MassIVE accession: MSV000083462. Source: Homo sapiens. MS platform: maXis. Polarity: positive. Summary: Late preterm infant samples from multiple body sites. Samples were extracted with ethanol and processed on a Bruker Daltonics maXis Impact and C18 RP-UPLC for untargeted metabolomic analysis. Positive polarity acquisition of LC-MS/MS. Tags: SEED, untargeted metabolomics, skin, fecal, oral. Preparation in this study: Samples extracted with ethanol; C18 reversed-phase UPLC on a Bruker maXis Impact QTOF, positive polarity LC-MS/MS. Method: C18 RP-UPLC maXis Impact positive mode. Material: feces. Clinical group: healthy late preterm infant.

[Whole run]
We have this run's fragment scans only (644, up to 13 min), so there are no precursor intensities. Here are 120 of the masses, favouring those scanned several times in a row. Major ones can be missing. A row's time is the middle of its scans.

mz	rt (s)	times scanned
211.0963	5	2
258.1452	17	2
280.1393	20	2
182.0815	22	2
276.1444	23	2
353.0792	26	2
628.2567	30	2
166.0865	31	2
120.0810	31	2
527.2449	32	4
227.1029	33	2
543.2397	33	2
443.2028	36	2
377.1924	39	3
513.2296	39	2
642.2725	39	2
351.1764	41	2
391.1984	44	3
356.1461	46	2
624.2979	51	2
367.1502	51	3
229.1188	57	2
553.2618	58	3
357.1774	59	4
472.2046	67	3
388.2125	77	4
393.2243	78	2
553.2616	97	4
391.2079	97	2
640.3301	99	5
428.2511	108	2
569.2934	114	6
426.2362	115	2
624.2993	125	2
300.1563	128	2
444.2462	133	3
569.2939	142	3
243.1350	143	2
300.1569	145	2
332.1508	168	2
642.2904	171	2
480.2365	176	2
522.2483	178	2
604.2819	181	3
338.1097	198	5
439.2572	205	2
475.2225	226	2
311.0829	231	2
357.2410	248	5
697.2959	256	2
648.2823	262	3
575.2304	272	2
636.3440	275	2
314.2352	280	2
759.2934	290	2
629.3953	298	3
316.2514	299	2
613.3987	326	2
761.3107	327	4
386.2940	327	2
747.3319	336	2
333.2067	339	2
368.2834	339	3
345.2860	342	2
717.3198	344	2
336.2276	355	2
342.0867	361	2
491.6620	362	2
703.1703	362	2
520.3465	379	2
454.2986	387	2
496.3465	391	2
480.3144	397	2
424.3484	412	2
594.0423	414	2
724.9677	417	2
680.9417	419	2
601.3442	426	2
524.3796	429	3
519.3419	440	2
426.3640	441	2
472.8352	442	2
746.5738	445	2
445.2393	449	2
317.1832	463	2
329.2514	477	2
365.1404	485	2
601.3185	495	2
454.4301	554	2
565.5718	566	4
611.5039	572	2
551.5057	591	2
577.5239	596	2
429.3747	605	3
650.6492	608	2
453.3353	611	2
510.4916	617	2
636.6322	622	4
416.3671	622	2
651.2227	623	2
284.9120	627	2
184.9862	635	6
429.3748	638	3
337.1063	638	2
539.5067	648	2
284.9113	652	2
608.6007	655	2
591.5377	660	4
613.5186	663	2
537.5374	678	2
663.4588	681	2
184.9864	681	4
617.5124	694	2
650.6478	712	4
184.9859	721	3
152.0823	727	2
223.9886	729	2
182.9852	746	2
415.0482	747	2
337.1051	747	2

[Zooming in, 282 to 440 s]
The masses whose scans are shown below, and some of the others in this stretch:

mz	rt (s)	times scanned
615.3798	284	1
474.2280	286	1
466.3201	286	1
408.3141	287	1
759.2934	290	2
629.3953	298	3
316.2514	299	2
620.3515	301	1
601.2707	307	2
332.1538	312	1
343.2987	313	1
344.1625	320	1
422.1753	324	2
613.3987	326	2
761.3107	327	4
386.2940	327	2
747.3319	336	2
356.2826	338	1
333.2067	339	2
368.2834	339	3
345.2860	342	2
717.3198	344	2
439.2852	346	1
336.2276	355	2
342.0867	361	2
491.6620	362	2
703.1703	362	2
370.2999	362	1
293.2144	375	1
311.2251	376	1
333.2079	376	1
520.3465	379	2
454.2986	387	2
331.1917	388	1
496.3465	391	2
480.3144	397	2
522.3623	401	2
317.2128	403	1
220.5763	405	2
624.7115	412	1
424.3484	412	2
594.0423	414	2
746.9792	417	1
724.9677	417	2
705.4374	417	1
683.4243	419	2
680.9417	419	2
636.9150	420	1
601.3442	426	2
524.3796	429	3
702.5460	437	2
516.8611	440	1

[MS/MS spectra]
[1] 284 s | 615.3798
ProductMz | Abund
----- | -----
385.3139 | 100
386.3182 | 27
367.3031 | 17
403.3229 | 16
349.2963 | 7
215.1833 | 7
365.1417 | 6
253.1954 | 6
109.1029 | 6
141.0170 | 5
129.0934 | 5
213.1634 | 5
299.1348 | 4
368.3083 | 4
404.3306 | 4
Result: Ion C32H55O11+, likely [M+H]+ of C32H54O11; structure open. Likely class: Steroids and steroid derivatives.
Assigned peaks: 109.1029 C8H13+ | 213.1634 C16H21+ | 253.1954 C19H25+ | 299.1348 C11H23O9+ | 349.2963 C19H41O5+ | 385.3139 C26H41O2+ | 403.3229 C26H43O3+

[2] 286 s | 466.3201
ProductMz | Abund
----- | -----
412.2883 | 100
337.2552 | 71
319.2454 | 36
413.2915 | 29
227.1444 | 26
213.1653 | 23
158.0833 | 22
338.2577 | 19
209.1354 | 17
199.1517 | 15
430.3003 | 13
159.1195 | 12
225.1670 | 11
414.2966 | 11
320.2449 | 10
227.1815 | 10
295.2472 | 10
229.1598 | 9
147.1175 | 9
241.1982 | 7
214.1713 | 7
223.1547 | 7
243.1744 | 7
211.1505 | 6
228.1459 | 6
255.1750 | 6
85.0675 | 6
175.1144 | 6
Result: Level 3: C26H43NO6 | [M+H]+ | glycocholic acid or isomer | CC(CCC(=O)NCC(=O)O)C1CCC2C3C(O)CC4CC(O)CCC4(C)C3CC(O)C12C Alternative with the same formula: glycohyocholic acid (CC(CCC(=O)NCC(=O)O)C1CCC2C3C(O)C(O)C4CC(O)CCC4(C)C3CCC12C). Compound class: Lipids and lipid-like molecules / Steroids and steroid derivatives.
Assigned peaks: 147.1175 C11H15+ | 158.0833 C7H12NO3+ | 209.1354 C16H17+ | 211.1505 C16H19+ | 213.1653 C16H21+ | 223.1547 C10H23O5+ | 225.1670 C17H21+ | 227.1444 C16H19O+ | 227.1815 C17H23+ | 229.1598 C16H21O+ | 241.1982 C18H25+ | 255.1750 C18H23O+ | 319.2454 C24H31+ | 337.2552 C24H33O+ | 412.2883 C26H38NO3+ | 430.3003 C26H40NO4+

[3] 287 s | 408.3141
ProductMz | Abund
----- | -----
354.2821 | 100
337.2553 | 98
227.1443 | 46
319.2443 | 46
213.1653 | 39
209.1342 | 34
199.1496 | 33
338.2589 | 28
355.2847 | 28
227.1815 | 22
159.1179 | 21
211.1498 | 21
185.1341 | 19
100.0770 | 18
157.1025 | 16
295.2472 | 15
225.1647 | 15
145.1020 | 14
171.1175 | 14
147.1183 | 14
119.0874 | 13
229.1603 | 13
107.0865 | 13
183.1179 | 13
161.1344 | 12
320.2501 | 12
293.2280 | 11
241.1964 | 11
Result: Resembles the [M+H]+ spectrum of glycocholic acid (CC(CCC(=O)NCC(=O)O)C1CCC2C3C(O)CC4CC(O)CCC4(C)C3CC(O)C12C, m/z 466.3163); the precursor differs by -C2H2O2. So [M+H]+ of C24H41NO4. The link is tentative.
Assigned peaks: 100.0770 C5H10NO+ | 107.0865 C8H11+ | 119.0874 C9H11+ | 145.1020 C11H13+ | 147.1183 C11H15+ | 157.1025 C12H13+ | 159.1179 C12H15+ | 161.1344 C12H17+ | 171.1175 C13H15+ | 183.1179 C14H15+ | 185.1341 C14H17+ | 199.1496 C15H19+ | 209.1342 C16H17+ | 211.1498 C16H19+ | 213.1653 C16H21+ | 293.2280 C22H29+ | 319.2443 C24H31+ | 337.2553 C24H33O+ | 354.2821 C24H36NO+

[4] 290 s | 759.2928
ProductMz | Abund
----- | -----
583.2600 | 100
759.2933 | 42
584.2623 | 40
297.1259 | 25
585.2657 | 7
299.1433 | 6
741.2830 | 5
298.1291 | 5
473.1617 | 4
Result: Ion C39H43N4O12+, likely [M+H]+ of C39H42N4O12; structure open. Likely class: Tetrapyrroles and derivatives.
Assigned peaks: 297.1259 C17H17N2O3+ | 583.2600 C33H35N4O6+ | 741.2830 C39H41N4O11+ | 759.2933 C39H43N4O12+ precursor

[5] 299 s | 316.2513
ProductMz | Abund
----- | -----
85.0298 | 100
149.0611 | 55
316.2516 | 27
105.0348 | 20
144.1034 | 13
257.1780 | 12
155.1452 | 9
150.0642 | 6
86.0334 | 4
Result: [M+H]+ of C17H33NO4. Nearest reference: CAR 10:0; the fit is partial. Belongs to acylcarnitine.
Assigned peaks: 85.0298 C4H5O2+ | 144.1034 C7H14NO2+ | 155.1452 C10H19O+ | 257.1780 C14H25O4+ | 316.2516 C17H34NO4+ precursor

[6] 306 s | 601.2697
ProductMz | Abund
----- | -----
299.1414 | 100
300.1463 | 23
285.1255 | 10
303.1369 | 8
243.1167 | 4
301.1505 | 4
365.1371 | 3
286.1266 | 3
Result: Ion C33H37N4O7+, likely [M+H]+ of C33H36N4O7; structure open. Likely class: Tetrapyrroles and derivatives.
Assigned peaks: 243.1167 C19H15+ | 285.1255 C16H17N2O3+ | 299.1414 C17H19N2O3+

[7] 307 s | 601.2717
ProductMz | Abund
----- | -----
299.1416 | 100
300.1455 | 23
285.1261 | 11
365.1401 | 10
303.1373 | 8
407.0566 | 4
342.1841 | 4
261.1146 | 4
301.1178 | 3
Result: Ion C33H37N4O7+, likely [M+H]+ of C33H36N4O7; structure open.
Assigned peaks: 285.1261 C16H17N2O3+ | 299.1416 C17H19N2O3+

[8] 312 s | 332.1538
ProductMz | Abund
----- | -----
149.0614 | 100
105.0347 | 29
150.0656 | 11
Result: Best structure, with high confidence: Diethylene glycol dibenzoate, O=C(OCCOCCOC(=O)c1ccccc1)c1ccccc1 (C18H18O5, [M+NH4]+). Likely class: Benzene and substituted derivatives.
Assigned peaks: 105.0347 C7H5O+ benzoyl | 149.0614 C9H9O2+ (piece *CCOC(=O)c1ccccc1)
Structure candidates for C18H18O5 [M+NH4]+, most likely first: 0.97 Diethylene glycol dibenzoate, O=C(OCCOCCOC(=O)c1ccccc1)c1ccccc1 | 0.03 other

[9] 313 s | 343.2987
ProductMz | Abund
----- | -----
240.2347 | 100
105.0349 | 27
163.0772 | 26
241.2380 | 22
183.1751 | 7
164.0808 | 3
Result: Composition C19H39N2O3+; not identified further. Likely class: Carboxylic acids and derivatives.
Assigned peaks: 105.0349 C7H5O+ | 163.0772 C10H11O2+ | 183.1751 C12H23O+ | 240.2347 C15H30NO+

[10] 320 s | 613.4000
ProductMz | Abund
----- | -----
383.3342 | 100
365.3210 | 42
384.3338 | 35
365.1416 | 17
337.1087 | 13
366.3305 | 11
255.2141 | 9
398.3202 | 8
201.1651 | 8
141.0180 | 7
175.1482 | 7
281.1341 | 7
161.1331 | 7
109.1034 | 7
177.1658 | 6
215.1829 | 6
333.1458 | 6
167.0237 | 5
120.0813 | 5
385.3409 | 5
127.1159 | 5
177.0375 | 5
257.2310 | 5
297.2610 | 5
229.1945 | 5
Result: Ion C33H57O10+, likely [M+H]+ of C33H56O10; structure open. Likely class: Steroids and steroid derivatives.
Assigned peaks: 141.0180 C6H5O4+ | 161.1331 C12H17+ | 175.1482 C13H19+ | 177.1658 C13H21+ | 201.1651 C15H21+ | 229.1945 C17H25+ | 255.2141 C19H27+ | 281.1341 C22H17+ | 297.2610 C22H33+ | 383.3342 C27H43O+

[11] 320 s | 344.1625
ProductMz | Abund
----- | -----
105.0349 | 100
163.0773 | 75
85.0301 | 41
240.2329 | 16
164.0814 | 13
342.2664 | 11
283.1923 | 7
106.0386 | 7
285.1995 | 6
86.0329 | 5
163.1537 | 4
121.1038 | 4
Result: Formula candidates: C18H22N3O4+, score 0.54. The first would be C18H21N3O4 as [M+H]+. Assuming C18H22N3O4+: assigned ions: 163.0773 C10H11O2+, 105.0349 C7H5O+, 85.0301 C4H5O2+.

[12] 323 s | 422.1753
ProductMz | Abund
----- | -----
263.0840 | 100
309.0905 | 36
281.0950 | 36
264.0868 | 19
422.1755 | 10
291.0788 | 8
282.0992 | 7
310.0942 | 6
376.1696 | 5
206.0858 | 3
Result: Ion C23H24N3O5+, likely [M+H]+ of C23H23N3O5; structure open. Likely class: Harmala alkaloids.
Assigned peaks: 263.0840 C16H11N2O2+ | 291.0788 C17H11N2O3+ | 376.1696 C22H22N3O3+ | 422.1755 C23H24N3O5+ precursor
Structure candidates for C23H23N3O5 [M+H]+, most likely first: 0.11 CC(C)CC(NC(=O)c1cc2c([nH]c3ccccc32)c(-c2ccc(CO)o2)n1)C(=O)O (in silico) | 0.08 CCC(C)C(NC(=O)c1cc2c([nH]c3ccccc32)c(-c2ccc(CO)o2)n1)C(=O)O (in silico) | 0.81 other

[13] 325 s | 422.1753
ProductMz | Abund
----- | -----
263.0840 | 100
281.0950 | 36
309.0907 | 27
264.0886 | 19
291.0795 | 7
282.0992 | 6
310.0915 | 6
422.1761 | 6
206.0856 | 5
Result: Ion C23H24N3O5+, likely [M+H]+ of C23H23N3O5; structure open. Likely class: Harmala alkaloids.
Assigned peaks: 263.0840 C16H11N2O2+ | 422.1761 C23H24N3O5+ precursor
Structure candidates for C23H23N3O5 [M+H]+, most likely first: 0.11 CC(C)CC(NC(=O)c1cc2c([nH]c3ccccc32)c(-c2ccc(CO)o2)n1)C(=O)O (in silico) | 0.08 CCC(C)C(NC(=O)c1cc2c([nH]c3ccccc32)c(-c2ccc(CO)o2)n1)C(=O)O (in silico) | 0.81 other

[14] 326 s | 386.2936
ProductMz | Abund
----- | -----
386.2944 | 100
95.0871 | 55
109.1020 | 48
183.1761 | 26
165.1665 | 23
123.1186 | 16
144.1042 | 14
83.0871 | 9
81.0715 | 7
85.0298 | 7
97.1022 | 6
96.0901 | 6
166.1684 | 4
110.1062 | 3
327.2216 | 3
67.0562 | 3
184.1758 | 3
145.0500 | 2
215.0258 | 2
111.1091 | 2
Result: Composition C21H40NO5+; not identified further.
Assigned peaks: 81.0715 C6H9+ | 83.0871 C6H11+ | 85.0298 C4H5O2+ | 95.0871 C7H11+ | 97.1022 C7H13+ | 109.1020 C8H13+ | 123.1186 C9H15+ | 145.0500 C6H9O4+ | 183.1761 C12H23O+ | 386.2944 C21H40NO5+ precursor

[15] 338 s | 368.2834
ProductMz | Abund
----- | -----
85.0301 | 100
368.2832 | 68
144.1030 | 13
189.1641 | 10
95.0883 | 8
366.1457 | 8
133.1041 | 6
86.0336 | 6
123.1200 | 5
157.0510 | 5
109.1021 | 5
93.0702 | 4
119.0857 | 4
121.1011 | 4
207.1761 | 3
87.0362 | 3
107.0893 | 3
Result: Composition C21H38NO4+; not identified further. Likely class: Fatty Acyls.
Assigned peaks: 85.0301 C4H5O2+ | 109.1021 C8H13+ | 144.1030 C7H14NO2+ | 157.0510 C7H9O4+ | 189.1641 C14H21+ | 368.2832 C21H38NO4+ precursor

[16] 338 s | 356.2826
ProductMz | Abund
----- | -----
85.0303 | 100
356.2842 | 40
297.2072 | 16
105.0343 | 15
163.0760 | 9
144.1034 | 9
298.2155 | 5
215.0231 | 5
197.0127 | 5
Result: [M+H]+ of CAR 13:1, C20H37NO4 (rule-based lipid annotation). Double-bond position and branching are not determined.
Assigned peaks: 105.0343 C7H5O+ | 144.1034 C7H14NO2+ | 163.0760 C10H11O2+ | 297.2072 C17H29O4+ | 356.2842 C20H38NO4+ precursor

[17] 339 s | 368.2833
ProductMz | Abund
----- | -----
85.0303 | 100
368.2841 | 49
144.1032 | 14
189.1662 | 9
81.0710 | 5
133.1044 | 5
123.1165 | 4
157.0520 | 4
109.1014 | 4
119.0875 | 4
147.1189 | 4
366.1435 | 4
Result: Composition C21H38NO4+; not identified further. Much of the strong signal is not assigned to this ion.

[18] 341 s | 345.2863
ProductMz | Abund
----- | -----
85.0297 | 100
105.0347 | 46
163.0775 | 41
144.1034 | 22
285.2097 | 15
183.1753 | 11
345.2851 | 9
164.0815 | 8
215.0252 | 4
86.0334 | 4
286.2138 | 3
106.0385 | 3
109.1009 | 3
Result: Best ion formula, uncertain: C19H38NO4+. What was isolated is the M+1 isotope of that ion.

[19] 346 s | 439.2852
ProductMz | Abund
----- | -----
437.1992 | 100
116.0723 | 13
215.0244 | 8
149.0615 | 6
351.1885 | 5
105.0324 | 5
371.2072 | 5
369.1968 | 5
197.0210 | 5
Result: Best ion formula, uncertain: C23H39N2O6+. A better scan would help confirm this. Much of the strong signal is not assigned to this ion.

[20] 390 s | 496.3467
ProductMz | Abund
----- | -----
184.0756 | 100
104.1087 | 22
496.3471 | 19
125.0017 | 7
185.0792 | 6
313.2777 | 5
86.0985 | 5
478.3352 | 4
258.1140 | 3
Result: Composition C24H51NO7P+; not identified further. Likely class: Glycerophospholipids.
Assigned peaks: 104.1087 C5H14NO+ | 125.0017 C2H6O4P+ | 478.3352 C24H49NO6P+ | 496.3471 C24H51NO7P+ precursor

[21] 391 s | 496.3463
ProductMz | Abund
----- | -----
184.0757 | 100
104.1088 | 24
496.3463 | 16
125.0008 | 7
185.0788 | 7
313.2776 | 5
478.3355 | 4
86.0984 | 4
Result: Composition C24H51NO7P+; not identified further. Likely class: Glycerophospholipids.
Assigned peaks: 104.1088 C5H14NO+ | 125.0008 C2H6O4P+ | 478.3355 C24H49NO6P+ | 496.3463 C24H51NO7P+ precursor

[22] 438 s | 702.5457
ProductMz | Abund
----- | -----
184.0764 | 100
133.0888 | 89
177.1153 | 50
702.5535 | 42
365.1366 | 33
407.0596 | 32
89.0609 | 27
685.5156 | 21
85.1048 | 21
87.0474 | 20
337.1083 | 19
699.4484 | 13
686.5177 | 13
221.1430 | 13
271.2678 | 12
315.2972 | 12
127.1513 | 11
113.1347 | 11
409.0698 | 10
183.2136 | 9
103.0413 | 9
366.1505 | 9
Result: Level 4: C39H77NO7P+.
Assigned peaks: 184.0764 C12H10NO+ | 685.5156 C39H74O7P+ | 686.5177 C38H73NO7P+ | 702.5535 C39H77NO7P+ precursor

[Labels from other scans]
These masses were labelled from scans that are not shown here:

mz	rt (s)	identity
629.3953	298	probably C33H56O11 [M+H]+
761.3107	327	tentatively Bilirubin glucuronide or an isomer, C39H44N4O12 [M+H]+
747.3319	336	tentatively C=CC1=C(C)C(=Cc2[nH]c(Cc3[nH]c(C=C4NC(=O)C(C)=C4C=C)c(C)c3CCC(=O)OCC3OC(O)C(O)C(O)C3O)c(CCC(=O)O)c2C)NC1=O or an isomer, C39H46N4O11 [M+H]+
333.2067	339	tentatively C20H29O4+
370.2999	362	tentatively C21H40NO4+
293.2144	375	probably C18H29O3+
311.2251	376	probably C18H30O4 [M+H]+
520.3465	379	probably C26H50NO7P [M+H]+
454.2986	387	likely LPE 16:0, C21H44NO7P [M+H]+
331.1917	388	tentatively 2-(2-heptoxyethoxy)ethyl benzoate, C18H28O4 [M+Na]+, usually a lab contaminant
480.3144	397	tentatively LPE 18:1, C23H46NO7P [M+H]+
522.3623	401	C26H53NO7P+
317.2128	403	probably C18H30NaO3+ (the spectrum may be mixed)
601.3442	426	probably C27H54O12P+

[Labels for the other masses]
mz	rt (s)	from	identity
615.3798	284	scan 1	probably C32H54O11 [M+H]+
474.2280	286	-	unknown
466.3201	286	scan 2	tentatively glycocholic acid or an isomer, C26H43NO6 [M+H]+
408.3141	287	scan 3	probably C24H41NO4 [M+H]+
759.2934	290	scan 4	probably C39H42N4O12 [M+H]+
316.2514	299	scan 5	tentatively CAR 10:0 or an isomer, C17H33NO4 [M+H]+
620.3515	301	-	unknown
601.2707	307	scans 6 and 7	probably C33H36N4O7 [M+H]+
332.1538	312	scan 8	Diethylene glycol dibenzoate, C18H18O5 [M+NH4]+, usually a lab contaminant
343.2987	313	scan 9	C19H39N2O3+
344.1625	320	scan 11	unknown
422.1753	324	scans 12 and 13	probably C23H23N3O5 [M+H]+
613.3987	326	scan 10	probably C33H56O10 [M+H]+
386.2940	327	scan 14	C21H40NO5+
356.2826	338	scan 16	CAR 13:1, C20H37NO4 [M+H]+
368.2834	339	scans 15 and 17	C21H38NO4+
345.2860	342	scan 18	perhaps an isotope peak of C19H38NO4+
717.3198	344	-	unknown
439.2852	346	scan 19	tentatively C23H39N2O6+ (the spectrum may be mixed)
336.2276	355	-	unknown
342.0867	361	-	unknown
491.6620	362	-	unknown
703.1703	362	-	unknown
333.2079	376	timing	probably [M+Na]+ of the molecule that gives 311.2251 (C18H30O4)
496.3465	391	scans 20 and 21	C24H51NO7P+
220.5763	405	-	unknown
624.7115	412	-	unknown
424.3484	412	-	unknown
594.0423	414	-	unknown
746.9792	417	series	probably an ethoxylated polymer, one of a series 44.026 Da apart in neutral mass
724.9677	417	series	probably an ethoxylated polymer, one of a series 44.026 Da apart in neutral mass
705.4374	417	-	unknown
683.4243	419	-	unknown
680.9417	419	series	probably an ethoxylated polymer, one of a series 44.026 Da apart in neutral mass
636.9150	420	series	probably an ethoxylated polymer, one of a series 44.026 Da apart in neutral mass
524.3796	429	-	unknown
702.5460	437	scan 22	C39H77NO7P+
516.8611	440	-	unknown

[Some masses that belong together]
- At 376 s, 2 masses probably come from one molecule, C18H30O4: 311.2251 [M+H]+ and 333.2079 [M+Na]+.